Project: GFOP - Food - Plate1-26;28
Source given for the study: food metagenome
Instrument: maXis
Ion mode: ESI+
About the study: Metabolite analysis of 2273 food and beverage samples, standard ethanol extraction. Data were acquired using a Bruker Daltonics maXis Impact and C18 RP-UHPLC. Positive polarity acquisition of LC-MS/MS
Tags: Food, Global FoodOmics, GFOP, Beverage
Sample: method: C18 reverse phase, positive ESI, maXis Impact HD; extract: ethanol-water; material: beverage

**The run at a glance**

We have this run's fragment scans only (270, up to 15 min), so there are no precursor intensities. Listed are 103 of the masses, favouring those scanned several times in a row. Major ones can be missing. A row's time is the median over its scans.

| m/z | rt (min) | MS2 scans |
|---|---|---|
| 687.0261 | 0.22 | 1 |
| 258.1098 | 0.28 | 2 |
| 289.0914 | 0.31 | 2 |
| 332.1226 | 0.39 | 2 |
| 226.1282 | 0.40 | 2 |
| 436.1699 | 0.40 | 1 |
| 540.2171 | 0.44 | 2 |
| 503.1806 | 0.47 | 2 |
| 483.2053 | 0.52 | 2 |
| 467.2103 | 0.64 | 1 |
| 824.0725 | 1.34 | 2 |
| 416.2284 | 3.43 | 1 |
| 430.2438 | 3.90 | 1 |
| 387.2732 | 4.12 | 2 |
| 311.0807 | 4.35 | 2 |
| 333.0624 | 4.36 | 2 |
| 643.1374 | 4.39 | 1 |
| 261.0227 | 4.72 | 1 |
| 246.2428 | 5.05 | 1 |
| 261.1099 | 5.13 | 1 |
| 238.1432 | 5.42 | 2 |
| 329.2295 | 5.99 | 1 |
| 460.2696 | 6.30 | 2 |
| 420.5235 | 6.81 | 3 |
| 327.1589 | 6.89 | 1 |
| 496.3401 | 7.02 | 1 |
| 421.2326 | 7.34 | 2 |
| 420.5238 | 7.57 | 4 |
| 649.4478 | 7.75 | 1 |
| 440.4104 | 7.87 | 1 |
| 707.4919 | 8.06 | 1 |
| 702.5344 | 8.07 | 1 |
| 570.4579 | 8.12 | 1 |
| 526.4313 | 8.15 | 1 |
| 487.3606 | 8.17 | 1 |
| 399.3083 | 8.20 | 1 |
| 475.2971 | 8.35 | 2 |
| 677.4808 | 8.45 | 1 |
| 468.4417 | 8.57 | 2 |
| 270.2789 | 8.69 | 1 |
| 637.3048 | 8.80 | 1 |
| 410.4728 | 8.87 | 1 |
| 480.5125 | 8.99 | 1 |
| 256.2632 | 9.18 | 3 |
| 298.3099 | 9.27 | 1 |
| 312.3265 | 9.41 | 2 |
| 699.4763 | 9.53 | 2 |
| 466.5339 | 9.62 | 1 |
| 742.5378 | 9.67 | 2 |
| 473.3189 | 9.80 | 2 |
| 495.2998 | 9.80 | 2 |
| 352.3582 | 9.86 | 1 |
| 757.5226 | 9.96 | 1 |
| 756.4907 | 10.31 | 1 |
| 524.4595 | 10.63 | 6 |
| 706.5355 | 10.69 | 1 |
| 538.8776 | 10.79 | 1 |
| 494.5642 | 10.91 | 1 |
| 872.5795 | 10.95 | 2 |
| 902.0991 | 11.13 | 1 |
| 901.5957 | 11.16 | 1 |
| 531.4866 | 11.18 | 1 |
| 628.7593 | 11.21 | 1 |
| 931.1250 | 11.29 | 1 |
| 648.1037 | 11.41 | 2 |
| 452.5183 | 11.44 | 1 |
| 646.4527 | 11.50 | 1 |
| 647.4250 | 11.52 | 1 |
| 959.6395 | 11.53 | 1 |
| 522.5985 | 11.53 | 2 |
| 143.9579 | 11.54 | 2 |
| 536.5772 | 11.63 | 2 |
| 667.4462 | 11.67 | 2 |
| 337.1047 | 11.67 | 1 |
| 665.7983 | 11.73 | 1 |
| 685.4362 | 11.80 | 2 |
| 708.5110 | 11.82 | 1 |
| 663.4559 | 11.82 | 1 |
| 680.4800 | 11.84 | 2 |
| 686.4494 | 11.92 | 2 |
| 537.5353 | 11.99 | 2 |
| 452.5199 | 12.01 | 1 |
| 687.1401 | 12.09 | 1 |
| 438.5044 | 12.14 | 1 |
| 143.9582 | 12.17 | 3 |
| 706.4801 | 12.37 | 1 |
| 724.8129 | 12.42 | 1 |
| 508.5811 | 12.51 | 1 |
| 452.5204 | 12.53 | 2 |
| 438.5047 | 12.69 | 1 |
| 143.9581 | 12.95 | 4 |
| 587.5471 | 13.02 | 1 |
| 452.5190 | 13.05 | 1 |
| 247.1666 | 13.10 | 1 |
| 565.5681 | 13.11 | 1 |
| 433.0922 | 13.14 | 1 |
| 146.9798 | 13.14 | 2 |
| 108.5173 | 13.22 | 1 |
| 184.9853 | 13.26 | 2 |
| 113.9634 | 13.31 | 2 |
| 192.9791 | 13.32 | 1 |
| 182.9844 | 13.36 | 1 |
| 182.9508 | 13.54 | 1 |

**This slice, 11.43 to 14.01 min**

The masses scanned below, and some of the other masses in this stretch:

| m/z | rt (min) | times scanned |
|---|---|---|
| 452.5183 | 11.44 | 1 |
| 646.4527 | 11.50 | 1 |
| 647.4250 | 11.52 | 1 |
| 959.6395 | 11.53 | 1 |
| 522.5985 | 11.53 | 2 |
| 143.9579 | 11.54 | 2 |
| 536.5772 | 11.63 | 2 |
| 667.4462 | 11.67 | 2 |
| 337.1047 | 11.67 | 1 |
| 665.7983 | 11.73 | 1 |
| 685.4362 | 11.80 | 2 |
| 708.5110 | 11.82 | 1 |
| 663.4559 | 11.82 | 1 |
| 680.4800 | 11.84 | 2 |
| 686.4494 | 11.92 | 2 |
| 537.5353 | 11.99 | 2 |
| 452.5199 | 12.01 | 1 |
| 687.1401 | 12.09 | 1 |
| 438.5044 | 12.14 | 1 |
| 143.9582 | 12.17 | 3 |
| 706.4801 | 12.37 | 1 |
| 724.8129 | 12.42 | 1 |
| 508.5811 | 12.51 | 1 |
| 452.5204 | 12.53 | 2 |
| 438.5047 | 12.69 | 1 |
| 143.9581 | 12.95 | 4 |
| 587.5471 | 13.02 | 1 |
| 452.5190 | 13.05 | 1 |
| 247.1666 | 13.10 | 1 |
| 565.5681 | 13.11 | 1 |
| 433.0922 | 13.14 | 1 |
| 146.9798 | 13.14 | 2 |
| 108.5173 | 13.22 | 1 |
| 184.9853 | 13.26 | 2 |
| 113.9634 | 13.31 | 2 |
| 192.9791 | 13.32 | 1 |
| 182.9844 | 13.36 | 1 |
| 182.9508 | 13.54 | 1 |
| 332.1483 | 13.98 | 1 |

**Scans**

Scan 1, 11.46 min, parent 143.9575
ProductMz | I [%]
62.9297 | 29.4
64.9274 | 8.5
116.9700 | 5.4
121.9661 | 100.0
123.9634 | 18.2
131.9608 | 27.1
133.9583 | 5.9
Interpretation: Likely inorganic or metal-containing ion.

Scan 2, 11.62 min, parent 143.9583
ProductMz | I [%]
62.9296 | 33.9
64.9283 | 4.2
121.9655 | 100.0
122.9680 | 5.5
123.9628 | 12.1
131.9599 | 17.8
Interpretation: Likely inorganic or metal-containing ion.

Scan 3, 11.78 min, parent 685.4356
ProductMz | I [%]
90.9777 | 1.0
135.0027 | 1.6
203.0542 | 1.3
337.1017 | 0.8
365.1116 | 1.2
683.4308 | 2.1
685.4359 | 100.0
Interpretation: Ion formula C42H63NaO4P+; adduct and structure open. Another ion of the same compound would help confirm this.

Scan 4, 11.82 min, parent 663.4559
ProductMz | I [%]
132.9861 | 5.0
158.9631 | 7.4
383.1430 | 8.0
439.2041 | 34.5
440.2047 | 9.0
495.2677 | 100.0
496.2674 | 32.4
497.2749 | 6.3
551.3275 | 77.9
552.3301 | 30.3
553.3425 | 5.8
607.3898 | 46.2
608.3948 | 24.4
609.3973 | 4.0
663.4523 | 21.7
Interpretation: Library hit: Tris(2,4-di-tert-butylphenyl)phosphate; C42H63O4P; [M+H]+; CC(C)(C)c1ccc(OP(=O)(Oc2ccc(C(C)(C)C)cc2C(C)(C)C)Oc2ccc(C(C)(C)C)cc2C(C)(C)C)c(C(C)(C)C)c1. Regioisomers cannot be ruled out by MS2.
Annotated peaks:
  383.1430 = C22H24O4P+
  439.2041 = C26H32O4P+
  495.2677 = C30H40O4P+
  551.3275 = C34H48O4P+
  607.3898 = C38H56O4P+ (loss of C4H8)
  608.3948 = C38H57O4P+•
  663.4523 = precursor

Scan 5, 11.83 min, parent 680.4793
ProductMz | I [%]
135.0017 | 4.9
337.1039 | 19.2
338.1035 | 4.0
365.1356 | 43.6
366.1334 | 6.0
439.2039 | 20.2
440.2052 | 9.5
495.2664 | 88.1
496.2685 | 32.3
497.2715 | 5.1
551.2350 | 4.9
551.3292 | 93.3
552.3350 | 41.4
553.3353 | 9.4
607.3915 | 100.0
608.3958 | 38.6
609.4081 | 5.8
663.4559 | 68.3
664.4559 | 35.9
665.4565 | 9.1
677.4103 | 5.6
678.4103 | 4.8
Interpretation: Comes out with scan 4, and the two masses fit one molecule, C42H63O4P, as [M+H]+ there and [M+NH4]+ here. Likely Tris(2,4-di-tert-butylphenyl)phosphate, CC(C)(C)c1ccc(OP(=O)(Oc2ccc(C(C)(C)C)cc2C(C)(C)C)Oc2ccc(C(C)(C)C)cc2C(C)(C)C)c(C(C)(C)C)c1 (C42H63O4P, [M+NH4]+).
Annotated peaks:
  439.2039 = C26H32O4P+
  495.2664 = C30H40O4P+
  551.3292 = C34H48O4P+
  607.3915 = C38H56O4P+ (loss of C4H11N)
  609.4081 = C38H58O4P+ (loss of C4H9N)
  663.4559 = C42H64O4P+ (loss of NH3)
Ranked candidates for C42H63O4P [M+NH4]+:
  Tris(2,4-di-tert-butylphenyl)phosphate, CC(C)(C)c1ccc(OP(=O)(Oc2ccc(C(C)(C)C)cc2C(C)(C)C)Oc2ccc(C(C)(C)C)cc2C(C)(C)C)c(C(C)(C)C)c1 (0.82)
  something else (0.18)

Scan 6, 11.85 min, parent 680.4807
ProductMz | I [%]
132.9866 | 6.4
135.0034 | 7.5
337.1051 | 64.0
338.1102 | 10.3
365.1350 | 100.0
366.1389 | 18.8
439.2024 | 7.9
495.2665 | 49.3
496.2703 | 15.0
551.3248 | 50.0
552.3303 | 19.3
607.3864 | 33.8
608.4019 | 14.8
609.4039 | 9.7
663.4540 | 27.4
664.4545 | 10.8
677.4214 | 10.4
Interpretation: Comes out with scan 4, and the two masses fit one molecule, C42H63O4P, as [M+H]+ there and [M+NH4]+ here. The ion is then C42H67NO4P+.

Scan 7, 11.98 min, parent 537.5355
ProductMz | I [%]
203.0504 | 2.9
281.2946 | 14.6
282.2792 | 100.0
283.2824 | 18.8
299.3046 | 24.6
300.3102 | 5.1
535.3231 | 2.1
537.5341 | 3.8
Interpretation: Tentatively N-[2-(hexadecanoylamino)ethyl]hexadecanamide, CCCCCCCCCCCCCCCC(=O)NCCNC(=O)CCCCCCCCCCCCCCC or a related isomer (C34H68N2O2, [M+H]+).
Annotated peaks:
  281.2946 = C18H37N2+
  282.2792 = C18H36NO+
  299.3046 = C18H39N2O+
  537.5341 = precursor

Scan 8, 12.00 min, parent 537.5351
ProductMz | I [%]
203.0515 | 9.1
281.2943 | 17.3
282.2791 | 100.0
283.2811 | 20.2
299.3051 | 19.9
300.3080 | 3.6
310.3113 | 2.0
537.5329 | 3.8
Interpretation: Tentatively N-[2-(hexadecanoylamino)ethyl]hexadecanamide, CCCCCCCCCCCCCCCC(=O)NCCNC(=O)CCCCCCCCCCCCCCC or a related isomer (C34H68N2O2, [M+H]+). Likely class: Fatty Acyls.
Annotated peaks:
  281.2943 = C18H37N2+
  282.2791 = C18H36NO+
  299.3051 = C18H39N2O+
  537.5329 = precursor

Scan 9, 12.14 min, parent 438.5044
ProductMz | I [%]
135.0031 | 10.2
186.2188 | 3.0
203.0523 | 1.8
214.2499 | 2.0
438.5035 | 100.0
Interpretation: Ion formula probably C30H64N+.

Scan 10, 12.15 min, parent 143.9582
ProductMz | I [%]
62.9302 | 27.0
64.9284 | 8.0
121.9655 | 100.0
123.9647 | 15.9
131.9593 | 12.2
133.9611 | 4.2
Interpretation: Likely inorganic or metal-containing ion.

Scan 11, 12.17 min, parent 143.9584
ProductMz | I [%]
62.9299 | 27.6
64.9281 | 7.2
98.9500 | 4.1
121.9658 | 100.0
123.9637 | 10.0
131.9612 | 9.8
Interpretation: Likely inorganic or metal-containing ion.

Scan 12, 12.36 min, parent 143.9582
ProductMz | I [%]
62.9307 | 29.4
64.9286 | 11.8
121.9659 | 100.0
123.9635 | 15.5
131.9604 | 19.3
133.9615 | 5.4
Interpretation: Likely inorganic or metal-containing ion.

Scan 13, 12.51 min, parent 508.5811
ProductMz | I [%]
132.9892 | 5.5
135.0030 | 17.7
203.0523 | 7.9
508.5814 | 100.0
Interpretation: Ion formula probably C35H74N+. This scan alone may not settle the call.

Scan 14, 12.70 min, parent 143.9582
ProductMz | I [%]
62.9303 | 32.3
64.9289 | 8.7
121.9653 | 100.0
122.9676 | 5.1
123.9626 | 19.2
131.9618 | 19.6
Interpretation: Likely inorganic or metal-containing ion.

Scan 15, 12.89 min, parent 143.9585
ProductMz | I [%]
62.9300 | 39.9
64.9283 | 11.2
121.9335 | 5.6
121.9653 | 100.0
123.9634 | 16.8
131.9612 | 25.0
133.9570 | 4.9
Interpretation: Likely inorganic or metal-containing ion.

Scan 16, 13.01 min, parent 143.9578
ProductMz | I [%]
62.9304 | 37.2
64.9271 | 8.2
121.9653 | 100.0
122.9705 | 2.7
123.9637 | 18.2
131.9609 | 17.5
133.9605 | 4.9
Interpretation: Likely inorganic or metal-containing ion.

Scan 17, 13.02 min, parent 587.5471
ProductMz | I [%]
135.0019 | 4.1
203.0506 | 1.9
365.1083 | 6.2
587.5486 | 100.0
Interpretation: Ion formula C36H72N2NaO2+; adduct and structure open. Another ion of the same compound would help confirm this.

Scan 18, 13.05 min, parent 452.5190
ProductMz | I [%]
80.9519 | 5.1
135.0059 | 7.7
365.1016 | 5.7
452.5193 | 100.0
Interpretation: Ion formula probably C31H66N+.

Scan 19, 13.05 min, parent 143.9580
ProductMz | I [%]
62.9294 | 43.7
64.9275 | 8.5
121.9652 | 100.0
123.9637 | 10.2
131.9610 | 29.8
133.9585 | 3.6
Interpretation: Likely inorganic or metal-containing ion.

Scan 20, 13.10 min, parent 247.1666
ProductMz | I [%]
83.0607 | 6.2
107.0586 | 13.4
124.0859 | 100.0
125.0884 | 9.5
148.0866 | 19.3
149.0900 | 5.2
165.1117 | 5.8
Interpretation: Ion formula probably C12H19N6+.
Annotated peaks:
  83.0607 = C4H7N2+
  124.0859 = C6H10N3+
  148.0866 = C8H10N3+ (loss of C4H9N3)

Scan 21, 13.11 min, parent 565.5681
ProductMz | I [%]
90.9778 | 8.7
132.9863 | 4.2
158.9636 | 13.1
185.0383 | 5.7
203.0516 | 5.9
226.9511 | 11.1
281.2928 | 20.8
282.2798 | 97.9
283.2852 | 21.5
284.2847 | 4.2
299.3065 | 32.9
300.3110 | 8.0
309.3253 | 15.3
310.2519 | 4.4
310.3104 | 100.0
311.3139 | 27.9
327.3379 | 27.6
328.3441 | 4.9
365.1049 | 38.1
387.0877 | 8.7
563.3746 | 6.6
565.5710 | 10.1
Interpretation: [M+H]+ of C36H72N2O2; probably N-[2-(hexadecanoylamino)ethyl]octadecanamide, CCCCCCCCCCCCCCCCCC(=O)NCCNC(=O)CCCCCCCCCCCCCCC or a near isomer.
Annotated peaks:
  282.2798 = C18H36NO+
  299.3065 = C18H39N2O+
  309.3253 = C20H41N2+
  310.3104 = C20H40NO+
  327.3379 = C20H43N2O+
  565.5710 = precursor

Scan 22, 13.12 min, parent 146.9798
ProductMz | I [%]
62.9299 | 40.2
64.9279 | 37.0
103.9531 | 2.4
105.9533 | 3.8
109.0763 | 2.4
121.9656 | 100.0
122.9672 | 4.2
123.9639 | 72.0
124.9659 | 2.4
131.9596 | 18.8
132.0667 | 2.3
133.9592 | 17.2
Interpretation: Likely inorganic or metal-containing ion.

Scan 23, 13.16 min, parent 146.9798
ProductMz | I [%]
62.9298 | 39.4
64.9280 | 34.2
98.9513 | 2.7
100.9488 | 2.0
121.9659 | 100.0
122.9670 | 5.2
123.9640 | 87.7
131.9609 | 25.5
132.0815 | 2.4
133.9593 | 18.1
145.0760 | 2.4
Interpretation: Likely inorganic or metal-containing ion.

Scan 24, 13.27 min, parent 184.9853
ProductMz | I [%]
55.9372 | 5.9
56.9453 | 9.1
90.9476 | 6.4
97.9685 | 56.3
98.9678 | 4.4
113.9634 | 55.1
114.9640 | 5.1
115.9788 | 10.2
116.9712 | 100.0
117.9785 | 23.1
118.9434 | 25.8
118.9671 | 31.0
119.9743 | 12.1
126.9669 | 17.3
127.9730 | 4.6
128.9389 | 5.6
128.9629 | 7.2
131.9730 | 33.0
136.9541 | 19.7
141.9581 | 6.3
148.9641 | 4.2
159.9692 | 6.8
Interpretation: Likely inorganic or metal-containing ion. This scan alone may not settle the call.

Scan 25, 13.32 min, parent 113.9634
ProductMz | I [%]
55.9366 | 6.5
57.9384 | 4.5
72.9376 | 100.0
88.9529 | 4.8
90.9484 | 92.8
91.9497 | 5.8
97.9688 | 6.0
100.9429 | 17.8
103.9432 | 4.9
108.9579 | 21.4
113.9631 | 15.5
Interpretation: Likely inorganic or metal-containing ion.

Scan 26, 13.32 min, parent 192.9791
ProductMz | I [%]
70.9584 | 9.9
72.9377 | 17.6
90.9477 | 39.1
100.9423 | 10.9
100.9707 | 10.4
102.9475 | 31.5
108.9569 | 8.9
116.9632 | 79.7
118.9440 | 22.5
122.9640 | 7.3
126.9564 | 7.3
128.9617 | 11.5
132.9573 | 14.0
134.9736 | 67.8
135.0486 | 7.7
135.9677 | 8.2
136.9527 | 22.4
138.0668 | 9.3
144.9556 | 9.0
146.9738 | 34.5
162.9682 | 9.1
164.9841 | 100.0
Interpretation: Likely inorganic or metal-containing ion.

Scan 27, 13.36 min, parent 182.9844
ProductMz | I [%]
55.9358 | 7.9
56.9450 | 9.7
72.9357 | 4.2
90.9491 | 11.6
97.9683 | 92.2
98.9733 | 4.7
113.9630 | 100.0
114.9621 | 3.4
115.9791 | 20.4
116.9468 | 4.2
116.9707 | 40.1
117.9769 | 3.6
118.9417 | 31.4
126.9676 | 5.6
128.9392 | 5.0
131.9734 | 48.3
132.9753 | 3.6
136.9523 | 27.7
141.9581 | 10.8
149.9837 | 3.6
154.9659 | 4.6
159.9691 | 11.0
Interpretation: Likely inorganic or metal-containing ion.

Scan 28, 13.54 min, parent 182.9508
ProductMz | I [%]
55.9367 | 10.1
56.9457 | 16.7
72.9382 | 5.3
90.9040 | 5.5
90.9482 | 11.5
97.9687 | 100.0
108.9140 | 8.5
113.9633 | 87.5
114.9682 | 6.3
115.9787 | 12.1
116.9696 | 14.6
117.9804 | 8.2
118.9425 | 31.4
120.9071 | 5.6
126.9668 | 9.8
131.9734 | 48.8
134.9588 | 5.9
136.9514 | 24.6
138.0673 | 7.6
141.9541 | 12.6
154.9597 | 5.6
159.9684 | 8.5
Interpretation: Likely inorganic or metal-containing ion.

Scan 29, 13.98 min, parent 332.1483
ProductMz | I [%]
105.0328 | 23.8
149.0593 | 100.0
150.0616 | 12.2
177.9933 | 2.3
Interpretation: [M+NH4]+ of C18H18O5; probably Diethylene glycol dibenzoate, O=C(OCCOCCOC(=O)c1ccccc1)c1ccccc1 or a near isomer.
Annotated peaks:
  105.0328 = C7H5O+
  149.0593 = C9H9O2+
Ranked candidates for C18H18O5 [M+NH4]+:
  Diethylene glycol dibenzoate, O=C(OCCOCCOC(=O)c1ccccc1)c1ccccc1 (0.49)
  something else (0.51)

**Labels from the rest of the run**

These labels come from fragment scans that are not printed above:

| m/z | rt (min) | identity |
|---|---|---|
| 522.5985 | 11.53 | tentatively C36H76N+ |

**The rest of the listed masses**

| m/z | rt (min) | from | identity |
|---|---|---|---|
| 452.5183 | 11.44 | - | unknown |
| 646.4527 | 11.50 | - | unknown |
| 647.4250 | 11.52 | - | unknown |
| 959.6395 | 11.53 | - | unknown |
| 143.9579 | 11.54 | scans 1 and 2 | probably an inorganic or metal-containing ion |
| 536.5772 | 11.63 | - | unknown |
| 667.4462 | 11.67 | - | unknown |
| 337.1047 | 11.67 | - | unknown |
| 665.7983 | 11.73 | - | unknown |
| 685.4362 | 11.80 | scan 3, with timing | probably [M+Na]+ of the molecule that gives 663.4559 (putatively Tris(2,4-di-tert-butylphenyl)phosphate), usually a lab contaminant |
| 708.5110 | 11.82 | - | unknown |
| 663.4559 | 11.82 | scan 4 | putatively Tris(2,4-di-tert-butylphenyl)phosphate, C42H63O4P [M+H]+, usually a lab contaminant |
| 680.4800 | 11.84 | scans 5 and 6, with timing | probably [M+NH4]+ of the molecule that gives 663.4559 (putatively Tris(2,4-di-tert-butylphenyl)phosphate), usually a lab contaminant |
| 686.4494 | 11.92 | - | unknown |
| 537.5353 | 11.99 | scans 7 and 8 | tentatively N-[2-(hexadecanoylamino)ethyl]hexadecanamide or an isomer, C34H68N2O2 [M+H]+, usually a lab contaminant |
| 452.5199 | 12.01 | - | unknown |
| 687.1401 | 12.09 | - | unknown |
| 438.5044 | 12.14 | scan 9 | tentatively C30H64N+ |
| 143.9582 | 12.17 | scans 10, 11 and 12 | probably an inorganic or metal-containing ion |
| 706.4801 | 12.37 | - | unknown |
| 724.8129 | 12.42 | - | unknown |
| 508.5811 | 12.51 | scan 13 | tentatively C35H74N+ |
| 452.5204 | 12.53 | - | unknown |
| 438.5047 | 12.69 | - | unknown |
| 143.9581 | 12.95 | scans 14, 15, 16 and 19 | probably an inorganic or metal-containing ion |
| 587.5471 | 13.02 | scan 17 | probably C36H72N2NaO2+ |
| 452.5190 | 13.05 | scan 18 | tentatively C31H66N+ |
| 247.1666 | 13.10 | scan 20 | tentatively C12H19N6+ |
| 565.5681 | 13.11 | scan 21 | likely N-[2-(hexadecanoylamino)ethyl]octadecanamide or an isomer, C36H72N2O2 [M+H]+, usually a lab contaminant |
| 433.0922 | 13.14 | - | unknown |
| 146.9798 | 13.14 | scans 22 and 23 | probably an inorganic or metal-containing ion |
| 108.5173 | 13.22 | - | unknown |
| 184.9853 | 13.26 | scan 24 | probably an inorganic or metal-containing ion |
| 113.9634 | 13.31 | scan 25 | probably an inorganic or metal-containing ion |
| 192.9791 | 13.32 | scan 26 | probably an inorganic or metal-containing ion |
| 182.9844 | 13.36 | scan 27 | probably an inorganic or metal-containing ion |
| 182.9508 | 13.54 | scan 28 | probably an inorganic or metal-containing ion |
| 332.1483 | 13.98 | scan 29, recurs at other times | likely Diethylene glycol dibenzoate or an isomer, C18H18O5 [M+NH4]+, usually a lab contaminant (perhaps background, or a peak's tail) |

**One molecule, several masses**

- At 11.82 min, 3 masses probably come from one molecule, putatively Tris(2,4-di-tert-butylphenyl)phosphate (C42H63O4P), usually a lab contaminant: 663.4559 [M+H]+, 685.4362 [M+Na]+ and 680.4800 [M+NH4]+.